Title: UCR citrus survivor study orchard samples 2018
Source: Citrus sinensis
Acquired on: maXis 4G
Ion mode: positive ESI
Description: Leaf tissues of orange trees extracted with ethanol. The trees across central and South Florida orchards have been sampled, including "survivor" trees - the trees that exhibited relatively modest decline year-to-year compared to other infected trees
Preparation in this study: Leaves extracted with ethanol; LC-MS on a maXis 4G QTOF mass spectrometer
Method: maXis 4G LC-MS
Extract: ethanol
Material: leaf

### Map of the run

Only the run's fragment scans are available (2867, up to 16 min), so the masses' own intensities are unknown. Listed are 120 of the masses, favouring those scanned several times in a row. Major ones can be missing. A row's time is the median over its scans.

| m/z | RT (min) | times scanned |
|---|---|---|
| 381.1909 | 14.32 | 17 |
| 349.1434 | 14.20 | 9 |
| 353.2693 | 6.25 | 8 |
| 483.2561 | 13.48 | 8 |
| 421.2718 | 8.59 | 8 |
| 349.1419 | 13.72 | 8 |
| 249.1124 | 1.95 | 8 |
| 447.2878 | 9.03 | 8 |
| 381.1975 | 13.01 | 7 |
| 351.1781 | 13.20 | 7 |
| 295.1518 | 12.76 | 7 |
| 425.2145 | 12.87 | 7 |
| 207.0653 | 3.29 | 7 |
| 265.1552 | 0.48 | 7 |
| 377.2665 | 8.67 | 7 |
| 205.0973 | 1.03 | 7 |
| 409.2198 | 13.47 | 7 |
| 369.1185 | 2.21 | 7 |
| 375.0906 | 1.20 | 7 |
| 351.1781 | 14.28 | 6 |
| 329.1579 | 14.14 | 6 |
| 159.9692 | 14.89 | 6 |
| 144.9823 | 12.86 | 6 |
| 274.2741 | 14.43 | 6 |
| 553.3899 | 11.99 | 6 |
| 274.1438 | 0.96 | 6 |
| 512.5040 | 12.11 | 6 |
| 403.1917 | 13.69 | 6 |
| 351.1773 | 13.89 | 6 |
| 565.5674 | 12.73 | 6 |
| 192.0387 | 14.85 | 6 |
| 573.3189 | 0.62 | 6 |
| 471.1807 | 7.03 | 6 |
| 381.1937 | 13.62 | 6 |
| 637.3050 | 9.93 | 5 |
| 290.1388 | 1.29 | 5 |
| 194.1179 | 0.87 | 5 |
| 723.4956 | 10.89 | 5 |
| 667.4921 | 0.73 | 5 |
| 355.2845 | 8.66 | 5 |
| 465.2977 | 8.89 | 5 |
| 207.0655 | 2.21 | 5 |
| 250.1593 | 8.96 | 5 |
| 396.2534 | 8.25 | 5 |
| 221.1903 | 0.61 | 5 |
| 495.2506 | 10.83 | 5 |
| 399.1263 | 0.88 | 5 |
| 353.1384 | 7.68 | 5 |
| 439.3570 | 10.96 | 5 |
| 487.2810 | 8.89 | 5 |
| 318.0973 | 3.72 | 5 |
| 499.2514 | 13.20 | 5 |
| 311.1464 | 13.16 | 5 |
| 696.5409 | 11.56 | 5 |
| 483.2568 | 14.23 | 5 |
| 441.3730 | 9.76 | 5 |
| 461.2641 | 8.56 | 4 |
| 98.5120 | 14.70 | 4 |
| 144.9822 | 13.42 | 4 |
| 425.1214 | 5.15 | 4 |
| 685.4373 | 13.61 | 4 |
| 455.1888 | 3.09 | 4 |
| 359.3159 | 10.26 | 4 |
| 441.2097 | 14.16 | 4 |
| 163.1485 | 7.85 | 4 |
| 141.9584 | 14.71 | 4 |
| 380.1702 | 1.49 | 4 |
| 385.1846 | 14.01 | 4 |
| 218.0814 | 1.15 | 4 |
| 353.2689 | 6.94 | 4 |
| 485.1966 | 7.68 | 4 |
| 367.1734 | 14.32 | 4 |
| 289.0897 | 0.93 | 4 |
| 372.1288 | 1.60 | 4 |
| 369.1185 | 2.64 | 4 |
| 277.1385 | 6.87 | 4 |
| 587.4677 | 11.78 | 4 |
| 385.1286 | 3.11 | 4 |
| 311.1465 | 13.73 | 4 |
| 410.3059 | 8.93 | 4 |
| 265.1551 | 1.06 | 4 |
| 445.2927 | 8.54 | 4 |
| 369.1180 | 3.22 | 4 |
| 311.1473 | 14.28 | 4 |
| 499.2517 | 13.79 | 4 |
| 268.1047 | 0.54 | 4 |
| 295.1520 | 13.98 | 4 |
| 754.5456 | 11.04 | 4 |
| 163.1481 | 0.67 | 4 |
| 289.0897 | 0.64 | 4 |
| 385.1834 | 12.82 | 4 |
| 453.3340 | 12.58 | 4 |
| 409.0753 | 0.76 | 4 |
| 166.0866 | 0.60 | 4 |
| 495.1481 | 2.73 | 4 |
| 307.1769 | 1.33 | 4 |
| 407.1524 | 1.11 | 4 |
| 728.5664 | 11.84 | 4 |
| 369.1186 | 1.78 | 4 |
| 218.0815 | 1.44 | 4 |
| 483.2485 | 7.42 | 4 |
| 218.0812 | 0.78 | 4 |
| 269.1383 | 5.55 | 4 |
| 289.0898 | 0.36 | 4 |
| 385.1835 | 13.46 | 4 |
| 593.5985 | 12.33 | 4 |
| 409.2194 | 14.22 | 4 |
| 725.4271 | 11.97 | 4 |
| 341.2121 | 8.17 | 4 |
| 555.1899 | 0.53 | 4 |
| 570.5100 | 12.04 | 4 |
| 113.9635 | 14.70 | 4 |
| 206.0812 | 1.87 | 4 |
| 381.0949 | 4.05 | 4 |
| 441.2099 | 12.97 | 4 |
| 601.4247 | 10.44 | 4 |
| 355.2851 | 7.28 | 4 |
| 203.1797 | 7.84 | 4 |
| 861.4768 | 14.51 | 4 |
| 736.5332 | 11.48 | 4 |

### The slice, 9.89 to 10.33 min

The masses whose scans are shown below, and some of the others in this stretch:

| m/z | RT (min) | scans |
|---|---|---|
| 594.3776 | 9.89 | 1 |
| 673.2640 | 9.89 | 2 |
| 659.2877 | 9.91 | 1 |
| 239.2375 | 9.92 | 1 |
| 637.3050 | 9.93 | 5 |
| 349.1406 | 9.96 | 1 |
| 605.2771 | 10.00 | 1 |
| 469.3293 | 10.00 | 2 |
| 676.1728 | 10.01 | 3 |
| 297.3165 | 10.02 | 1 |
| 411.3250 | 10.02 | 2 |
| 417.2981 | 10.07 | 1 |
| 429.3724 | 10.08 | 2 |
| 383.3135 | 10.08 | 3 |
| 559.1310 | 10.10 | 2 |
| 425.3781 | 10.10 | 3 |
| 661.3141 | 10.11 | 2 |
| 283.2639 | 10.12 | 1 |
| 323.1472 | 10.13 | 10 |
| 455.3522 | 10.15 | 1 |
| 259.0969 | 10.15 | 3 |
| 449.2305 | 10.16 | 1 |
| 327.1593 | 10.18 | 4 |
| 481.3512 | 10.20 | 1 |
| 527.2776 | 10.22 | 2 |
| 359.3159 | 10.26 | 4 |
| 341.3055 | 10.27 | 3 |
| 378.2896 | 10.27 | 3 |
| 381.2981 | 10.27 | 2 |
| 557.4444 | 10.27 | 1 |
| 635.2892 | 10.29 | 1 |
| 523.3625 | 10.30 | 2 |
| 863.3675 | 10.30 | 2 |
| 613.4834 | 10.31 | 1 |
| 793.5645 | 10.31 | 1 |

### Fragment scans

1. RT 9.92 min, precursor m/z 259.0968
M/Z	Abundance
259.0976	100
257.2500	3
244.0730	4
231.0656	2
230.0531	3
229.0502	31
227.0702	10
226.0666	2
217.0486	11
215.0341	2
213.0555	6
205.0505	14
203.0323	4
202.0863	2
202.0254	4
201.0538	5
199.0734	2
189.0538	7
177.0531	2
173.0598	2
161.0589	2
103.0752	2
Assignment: Likely formula C15H14O4 ([M+H]+, ion C15H15O4+). Class: Coumarins and derivatives.
Fragment ions: 161.0589: C10H9O2+ loss of C5H6O2; 173.0598: C11H9O2+ loss of C4H6O2; 189.0538: C11H9O3+ loss of C4H6O; 201.0538: C12H9O3+ loss of C3H6O; 202.0254: C11H6O4+•; 213.0555: C13H9O3+ loss of C2H6O; 215.0341: C12H7O4+ loss of C3H8; 217.0486: C12H9O4+ loss of C3H6; 227.0702: C14H11O3+ loss of CH4O; 229.0502: C13H9O4+ loss of C2H6; 231.0656: C13H11O4+ loss of C2H4; 244.0730: C14H12O4+•; 259.0976: C15H15O4+ (precursor)
Possible structures for C15H14O4 [M+H]+ (probability): Xanthoxyletin, COc1c2c(cc3oc(=O)ccc13)OC(C)(C)C=C2, p=24%; 5-Methoxyseselin, COc1cc2c(c3oc(=O)ccc13)C=CC(C)(C)O2, p=7%; not listed, p=69%

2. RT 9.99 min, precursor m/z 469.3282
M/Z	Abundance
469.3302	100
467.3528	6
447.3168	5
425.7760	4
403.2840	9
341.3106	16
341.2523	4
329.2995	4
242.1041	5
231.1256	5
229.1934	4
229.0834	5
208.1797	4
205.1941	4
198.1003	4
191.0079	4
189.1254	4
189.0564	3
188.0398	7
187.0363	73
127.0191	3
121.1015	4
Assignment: Ion formula probably C28H46NaO4+.
Fragment ions: 121.1015: C9H13+; 187.0363: C9H8NaO3+; 189.1254: C11H18NaO+; 205.1941: C15H25+; 229.0834: C12H14NaO3+; 403.2840: C25H39O4+ loss of C3H7Na; 469.3302: C28H46NaO4+ (precursor)

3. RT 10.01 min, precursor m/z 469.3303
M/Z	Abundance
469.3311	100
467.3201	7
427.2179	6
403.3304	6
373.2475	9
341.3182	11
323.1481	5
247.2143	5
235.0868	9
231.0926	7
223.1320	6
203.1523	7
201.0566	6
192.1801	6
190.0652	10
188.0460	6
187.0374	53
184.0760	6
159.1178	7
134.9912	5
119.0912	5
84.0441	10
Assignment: Ion formula probably C30H45O4+. This scan alone may not settle the call.

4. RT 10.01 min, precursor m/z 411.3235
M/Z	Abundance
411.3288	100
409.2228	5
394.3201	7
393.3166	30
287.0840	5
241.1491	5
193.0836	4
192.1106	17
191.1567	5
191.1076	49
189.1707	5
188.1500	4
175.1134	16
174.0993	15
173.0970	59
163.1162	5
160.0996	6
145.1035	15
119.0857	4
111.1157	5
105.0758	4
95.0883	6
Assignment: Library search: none. Formula: undetermined. Small ions: 119.0857 C9H11+.

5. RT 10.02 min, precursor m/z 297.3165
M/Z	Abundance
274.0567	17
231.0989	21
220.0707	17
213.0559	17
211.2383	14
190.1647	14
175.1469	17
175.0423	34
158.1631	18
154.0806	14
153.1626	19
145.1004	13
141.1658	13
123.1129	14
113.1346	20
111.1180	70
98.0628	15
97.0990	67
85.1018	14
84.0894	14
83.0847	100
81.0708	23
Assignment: The ion is C20H41O+. This scan alone may not settle the call. Some main peaks are unassigned, so the spectrum may be mixed.

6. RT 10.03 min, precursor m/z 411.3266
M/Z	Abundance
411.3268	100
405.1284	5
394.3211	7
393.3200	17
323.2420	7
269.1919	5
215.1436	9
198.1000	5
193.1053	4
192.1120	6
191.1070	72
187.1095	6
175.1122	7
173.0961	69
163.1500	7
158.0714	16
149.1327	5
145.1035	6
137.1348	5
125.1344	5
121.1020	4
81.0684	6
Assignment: The ion is C28H43O2+. This scan alone may not settle the call.
Fragment ions: 121.1020: C9H13+; 149.1327: C11H17+; 173.0961: C12H13O+; 175.1122: C12H15O+; 191.1070: C12H15O2+; 215.1436: C15H19O+; 411.3268: C28H43O2+ (precursor)

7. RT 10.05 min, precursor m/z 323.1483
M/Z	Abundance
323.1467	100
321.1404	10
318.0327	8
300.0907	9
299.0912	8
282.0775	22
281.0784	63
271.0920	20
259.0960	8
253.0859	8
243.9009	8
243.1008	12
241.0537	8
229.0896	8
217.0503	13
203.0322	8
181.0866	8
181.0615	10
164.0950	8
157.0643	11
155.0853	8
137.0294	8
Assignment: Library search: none. Formula: undetermined. Small ions: 155.0853 C12H11+.

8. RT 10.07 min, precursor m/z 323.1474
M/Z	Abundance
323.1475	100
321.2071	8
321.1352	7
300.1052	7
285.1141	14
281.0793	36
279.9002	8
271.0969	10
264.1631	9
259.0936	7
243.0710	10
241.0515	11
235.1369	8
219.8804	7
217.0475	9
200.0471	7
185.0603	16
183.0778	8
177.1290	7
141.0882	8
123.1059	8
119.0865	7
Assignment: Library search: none. Formula: undetermined.

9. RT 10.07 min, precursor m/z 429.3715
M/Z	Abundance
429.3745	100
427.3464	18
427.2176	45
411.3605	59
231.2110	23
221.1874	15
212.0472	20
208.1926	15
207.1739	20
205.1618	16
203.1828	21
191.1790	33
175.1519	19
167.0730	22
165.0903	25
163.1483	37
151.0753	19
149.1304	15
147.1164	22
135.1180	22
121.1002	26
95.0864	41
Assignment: Ion formula probably C29H49O2+.

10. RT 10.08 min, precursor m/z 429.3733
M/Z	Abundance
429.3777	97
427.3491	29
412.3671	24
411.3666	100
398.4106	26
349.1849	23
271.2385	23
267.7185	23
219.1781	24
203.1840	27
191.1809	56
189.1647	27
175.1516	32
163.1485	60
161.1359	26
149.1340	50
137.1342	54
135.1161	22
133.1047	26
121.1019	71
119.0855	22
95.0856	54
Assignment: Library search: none. Formula: undetermined. Small ions: 163.1485 C12H19+, 135.1161 C10H15+, 119.0855 C9H11+, 95.0856 C7H11+.

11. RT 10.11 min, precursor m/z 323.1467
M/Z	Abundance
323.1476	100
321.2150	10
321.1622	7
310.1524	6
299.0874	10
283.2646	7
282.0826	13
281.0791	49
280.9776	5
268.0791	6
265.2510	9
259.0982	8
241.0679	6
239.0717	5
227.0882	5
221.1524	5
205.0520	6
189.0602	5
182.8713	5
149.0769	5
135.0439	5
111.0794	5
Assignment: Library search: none. Formula: undetermined.

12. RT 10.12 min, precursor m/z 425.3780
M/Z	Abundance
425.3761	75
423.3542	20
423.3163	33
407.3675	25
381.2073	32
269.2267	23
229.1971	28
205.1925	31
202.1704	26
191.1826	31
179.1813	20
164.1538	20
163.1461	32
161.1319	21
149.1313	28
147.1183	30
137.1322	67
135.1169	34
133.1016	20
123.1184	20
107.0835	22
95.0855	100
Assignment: The ion is C30H49O+.

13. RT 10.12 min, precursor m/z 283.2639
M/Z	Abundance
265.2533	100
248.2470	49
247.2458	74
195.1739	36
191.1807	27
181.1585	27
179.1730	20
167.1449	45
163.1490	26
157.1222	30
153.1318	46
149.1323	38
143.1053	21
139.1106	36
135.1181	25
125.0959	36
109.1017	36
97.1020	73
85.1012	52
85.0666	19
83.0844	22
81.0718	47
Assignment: The ion is C18H35O2+.

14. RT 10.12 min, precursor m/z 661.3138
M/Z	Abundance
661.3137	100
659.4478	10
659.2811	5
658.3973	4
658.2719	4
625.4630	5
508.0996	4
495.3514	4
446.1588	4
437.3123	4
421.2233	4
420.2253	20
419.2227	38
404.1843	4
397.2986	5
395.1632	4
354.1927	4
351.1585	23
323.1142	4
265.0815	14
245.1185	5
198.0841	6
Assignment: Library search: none. Formula: undetermined.

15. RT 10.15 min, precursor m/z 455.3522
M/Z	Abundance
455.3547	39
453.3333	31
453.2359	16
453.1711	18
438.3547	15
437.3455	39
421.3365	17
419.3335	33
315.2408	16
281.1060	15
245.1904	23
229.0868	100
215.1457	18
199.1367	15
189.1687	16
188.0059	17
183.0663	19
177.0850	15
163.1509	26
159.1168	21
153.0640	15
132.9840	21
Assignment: The ion is C30H47O3+. Some main peaks are unassigned, so the spectrum may be mixed.

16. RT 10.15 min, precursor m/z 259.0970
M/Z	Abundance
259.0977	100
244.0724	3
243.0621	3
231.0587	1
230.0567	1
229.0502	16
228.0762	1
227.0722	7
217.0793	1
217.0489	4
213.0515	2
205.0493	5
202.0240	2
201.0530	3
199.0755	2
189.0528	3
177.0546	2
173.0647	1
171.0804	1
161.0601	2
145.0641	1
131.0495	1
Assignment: Likely formula C15H14O4 ([M+H]+, ion C15H15O4+). Class: Coumarins and derivatives.
Fragment ions: 131.0495: C9H7O+; 145.0641: C10H9O+; 161.0601: C10H9O2+ loss of C5H6O2; 171.0804: C12H11O+ loss of C3H4O3; 177.0546: C10H9O3+ loss of C5H6O; 199.0755: C13H11O2+ loss of C2H4O2; 205.0493: C11H9O4+ loss of C4H6; 217.0489: C12H9O4+ loss of C3H6; 229.0502: C13H9O4+ loss of C2H6; 244.0724: C14H12O4+•; 259.0977: C15H15O4+ (precursor)
Possible structures for C15H14O4 [M+H]+ (probability): Xanthoxyletin, COc1c2c(cc3oc(=O)ccc13)OC(C)(C)C=C2, p=24%; 5-Methoxyseselin, COc1cc2c(c3oc(=O)ccc13)C=CC(C)(C)O2, p=7%; not listed, p=69%

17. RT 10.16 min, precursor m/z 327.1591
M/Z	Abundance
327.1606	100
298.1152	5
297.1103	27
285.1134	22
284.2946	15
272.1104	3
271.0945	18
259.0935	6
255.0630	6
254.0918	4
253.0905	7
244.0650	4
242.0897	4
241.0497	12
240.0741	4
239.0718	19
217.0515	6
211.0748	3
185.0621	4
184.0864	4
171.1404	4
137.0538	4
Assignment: Likely formula C20H22O4 ([M+H]+, ion C20H23O4+).

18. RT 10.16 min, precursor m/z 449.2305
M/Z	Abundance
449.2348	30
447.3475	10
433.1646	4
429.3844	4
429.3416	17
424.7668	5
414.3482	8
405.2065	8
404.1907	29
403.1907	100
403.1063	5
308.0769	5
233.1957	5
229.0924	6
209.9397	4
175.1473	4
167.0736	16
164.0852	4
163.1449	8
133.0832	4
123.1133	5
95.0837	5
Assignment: Ion formula probably C26H34NaO5+. This scan alone may not settle the call.

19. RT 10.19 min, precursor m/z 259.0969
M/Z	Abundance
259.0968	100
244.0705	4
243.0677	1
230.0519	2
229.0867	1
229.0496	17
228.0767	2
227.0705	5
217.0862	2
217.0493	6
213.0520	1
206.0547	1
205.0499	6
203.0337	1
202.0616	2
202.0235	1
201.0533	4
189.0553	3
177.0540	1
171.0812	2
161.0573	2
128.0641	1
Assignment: The ion is C15H15O4+. Class: Coumarins and derivatives.
Fragment ions: 171.0812: C12H11O+ loss of C3H4O3; 177.0540: C10H9O3+ loss of C5H6O; 189.0553: C11H9O3+ loss of C4H6O; 203.0337: C11H7O4+ loss of C4H8; 205.0499: C11H9O4+ loss of C4H6; 217.0493: C12H9O4+ loss of C3H6; 217.0862: C13H13O3+ loss of C2H2O; 227.0705: C14H11O3+ loss of CH4O; 229.0496: C13H9O4+ loss of C2H6; 229.0867: C14H13O3+ loss of CH2O; 259.0968: C15H15O4+ (precursor)

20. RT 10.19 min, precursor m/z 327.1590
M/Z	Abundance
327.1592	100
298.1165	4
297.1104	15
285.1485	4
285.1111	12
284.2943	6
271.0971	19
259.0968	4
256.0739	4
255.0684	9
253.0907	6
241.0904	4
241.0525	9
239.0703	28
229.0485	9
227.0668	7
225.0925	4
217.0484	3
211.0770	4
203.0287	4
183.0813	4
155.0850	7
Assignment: Likely formula C20H22O4 ([M+H]+, ion C20H23O4+). This scan alone may not settle the call.
Fragment ions: 155.0850: C12H11+; 183.0813: C13H11O+; 217.0484: C12H9O4+; 229.0485: C13H9O4+ loss of C7H14; 239.0703: C15H11O3+ loss of C5H12O; 259.0968: C15H15O4+ loss of C5H8; 271.0971: C16H15O4+ loss of C4H8; 285.1111: C17H17O4+ loss of C3H6; 285.1485: C18H21O3+ loss of C2H2O; 327.1592: C20H23O4+ (precursor)
Possible structures for C20H22O4 [M+H]+ (probability): Dentatin, C=CC(C)(C)c1c2c(c(OC)c3ccc(=O)oc13)C=CC(C)(C)O2, p=30%; CC=CCc1c(C=Cc2ccc(O)c(OC)c2)cc(O)cc1OC, p=6%; not listed, p=64%

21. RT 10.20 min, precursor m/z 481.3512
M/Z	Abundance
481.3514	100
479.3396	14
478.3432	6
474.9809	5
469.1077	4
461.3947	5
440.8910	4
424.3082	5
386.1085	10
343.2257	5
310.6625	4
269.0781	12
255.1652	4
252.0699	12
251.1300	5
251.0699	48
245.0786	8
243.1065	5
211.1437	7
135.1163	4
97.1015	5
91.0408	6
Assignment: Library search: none. Formula: undetermined. Small ions: 135.1163 C10H15+, 97.1015 C7H13+.

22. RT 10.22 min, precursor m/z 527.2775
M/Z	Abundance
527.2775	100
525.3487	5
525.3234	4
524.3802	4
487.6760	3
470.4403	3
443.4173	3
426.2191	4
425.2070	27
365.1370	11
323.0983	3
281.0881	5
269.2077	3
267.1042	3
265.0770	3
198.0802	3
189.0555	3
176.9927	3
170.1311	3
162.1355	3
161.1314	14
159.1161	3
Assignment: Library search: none. Formula: undetermined. Small ions: 159.1161 C12H15+.

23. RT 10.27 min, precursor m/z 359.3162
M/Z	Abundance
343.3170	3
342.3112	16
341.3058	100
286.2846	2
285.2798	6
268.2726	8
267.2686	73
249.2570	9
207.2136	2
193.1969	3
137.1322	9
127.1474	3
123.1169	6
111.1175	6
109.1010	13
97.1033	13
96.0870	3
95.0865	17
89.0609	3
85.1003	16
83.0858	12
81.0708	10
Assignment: [M+H]+ of C21H42O4. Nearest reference: MG 18:0; the fit is partial. The spectrum gives chain length, not branching or attachment site. Belongs to monoacylglycerol.
Fragment ions: 81.0708: C6H9+; 83.0858: C6H11+; 85.1003: C6H13+; 95.0865: C7H11+; 109.1010: C8H13+; 111.1175: C8H15+; 123.1169: C9H15+; 137.1322: C10H17+; 249.2570: C18H33+; 267.2686: C18H35O+ loss of C3H8O3; 285.2798: C18H37O2+ loss of C3H6O2; 341.3058: C21H41O3+ loss of H2O

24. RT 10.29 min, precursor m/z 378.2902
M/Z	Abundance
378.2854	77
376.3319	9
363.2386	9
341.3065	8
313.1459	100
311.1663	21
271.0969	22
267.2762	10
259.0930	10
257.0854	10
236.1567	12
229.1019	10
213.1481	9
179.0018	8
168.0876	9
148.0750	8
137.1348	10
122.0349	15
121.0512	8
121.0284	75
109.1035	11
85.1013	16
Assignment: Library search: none. Formula: undetermined. Small ions: 122.0349 C5H4N3O+, 85.1013 C6H13+.

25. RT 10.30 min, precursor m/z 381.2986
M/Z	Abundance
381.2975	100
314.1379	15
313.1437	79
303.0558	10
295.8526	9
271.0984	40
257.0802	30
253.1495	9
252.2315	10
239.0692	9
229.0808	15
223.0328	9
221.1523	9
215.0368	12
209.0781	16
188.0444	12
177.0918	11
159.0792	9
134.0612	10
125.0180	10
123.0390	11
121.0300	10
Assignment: Appears at about the same time as scan 23, and the two masses fit one molecule, C21H42O4, as [M+H]+ there and [M+Na]+ here. So this ion is probably C21H42NaO4+.

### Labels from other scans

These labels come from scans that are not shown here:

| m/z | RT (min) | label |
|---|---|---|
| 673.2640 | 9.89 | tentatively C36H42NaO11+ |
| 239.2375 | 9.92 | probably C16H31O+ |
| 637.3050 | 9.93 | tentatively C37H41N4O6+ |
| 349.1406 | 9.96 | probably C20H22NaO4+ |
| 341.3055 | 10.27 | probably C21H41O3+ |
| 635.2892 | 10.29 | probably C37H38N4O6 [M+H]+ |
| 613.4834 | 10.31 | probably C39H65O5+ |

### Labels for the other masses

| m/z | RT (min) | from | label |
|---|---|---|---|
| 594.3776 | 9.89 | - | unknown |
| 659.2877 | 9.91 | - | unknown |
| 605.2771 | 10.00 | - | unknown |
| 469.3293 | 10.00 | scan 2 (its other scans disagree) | tentatively C28H46NaO4+ |
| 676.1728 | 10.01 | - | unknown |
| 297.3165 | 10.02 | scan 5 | probably C20H41O+ (the spectrum may be mixed) |
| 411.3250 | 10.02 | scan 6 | probably C28H43O2+ |
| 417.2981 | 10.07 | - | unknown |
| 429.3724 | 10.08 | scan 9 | tentatively C29H49O2+ |
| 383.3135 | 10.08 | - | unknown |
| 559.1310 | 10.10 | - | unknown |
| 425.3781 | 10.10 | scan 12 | probably C30H49O+ |
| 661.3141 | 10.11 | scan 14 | unknown |
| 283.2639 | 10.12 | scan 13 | probably C18H35O2+ |
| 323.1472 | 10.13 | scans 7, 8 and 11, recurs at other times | unknown (perhaps background, or a peak's tail) |
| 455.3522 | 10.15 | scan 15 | probably C30H47O3+ (the spectrum may be mixed) |
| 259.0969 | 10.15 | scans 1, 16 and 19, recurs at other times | probably C15H14O4 [M+H]+ (perhaps background, or a peak's tail) |
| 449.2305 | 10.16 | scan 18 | tentatively C26H34NaO5+ |
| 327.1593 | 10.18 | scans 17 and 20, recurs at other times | probably C20H22O4 [M+H]+ (perhaps background, or a peak's tail) |
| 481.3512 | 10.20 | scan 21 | unknown |
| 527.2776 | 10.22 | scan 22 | unknown |
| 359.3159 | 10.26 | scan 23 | tentatively MG 18:0 or an isomer, C21H42O4 [M+H]+ |
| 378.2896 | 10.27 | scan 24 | unknown |
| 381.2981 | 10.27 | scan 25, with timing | probably [M+Na]+ of the molecule that gives 359.3159 (tentatively MG 18:0 or an isomer) |
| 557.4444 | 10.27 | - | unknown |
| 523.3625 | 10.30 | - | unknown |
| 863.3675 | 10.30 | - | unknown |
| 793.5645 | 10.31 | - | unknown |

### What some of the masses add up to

- At 10.26 min, 2 masses probably come from one molecule, tentatively MG 18:0 or an isomer (C21H42O4): 359.3159 [M+H]+ and 381.2981 [M+Na]+.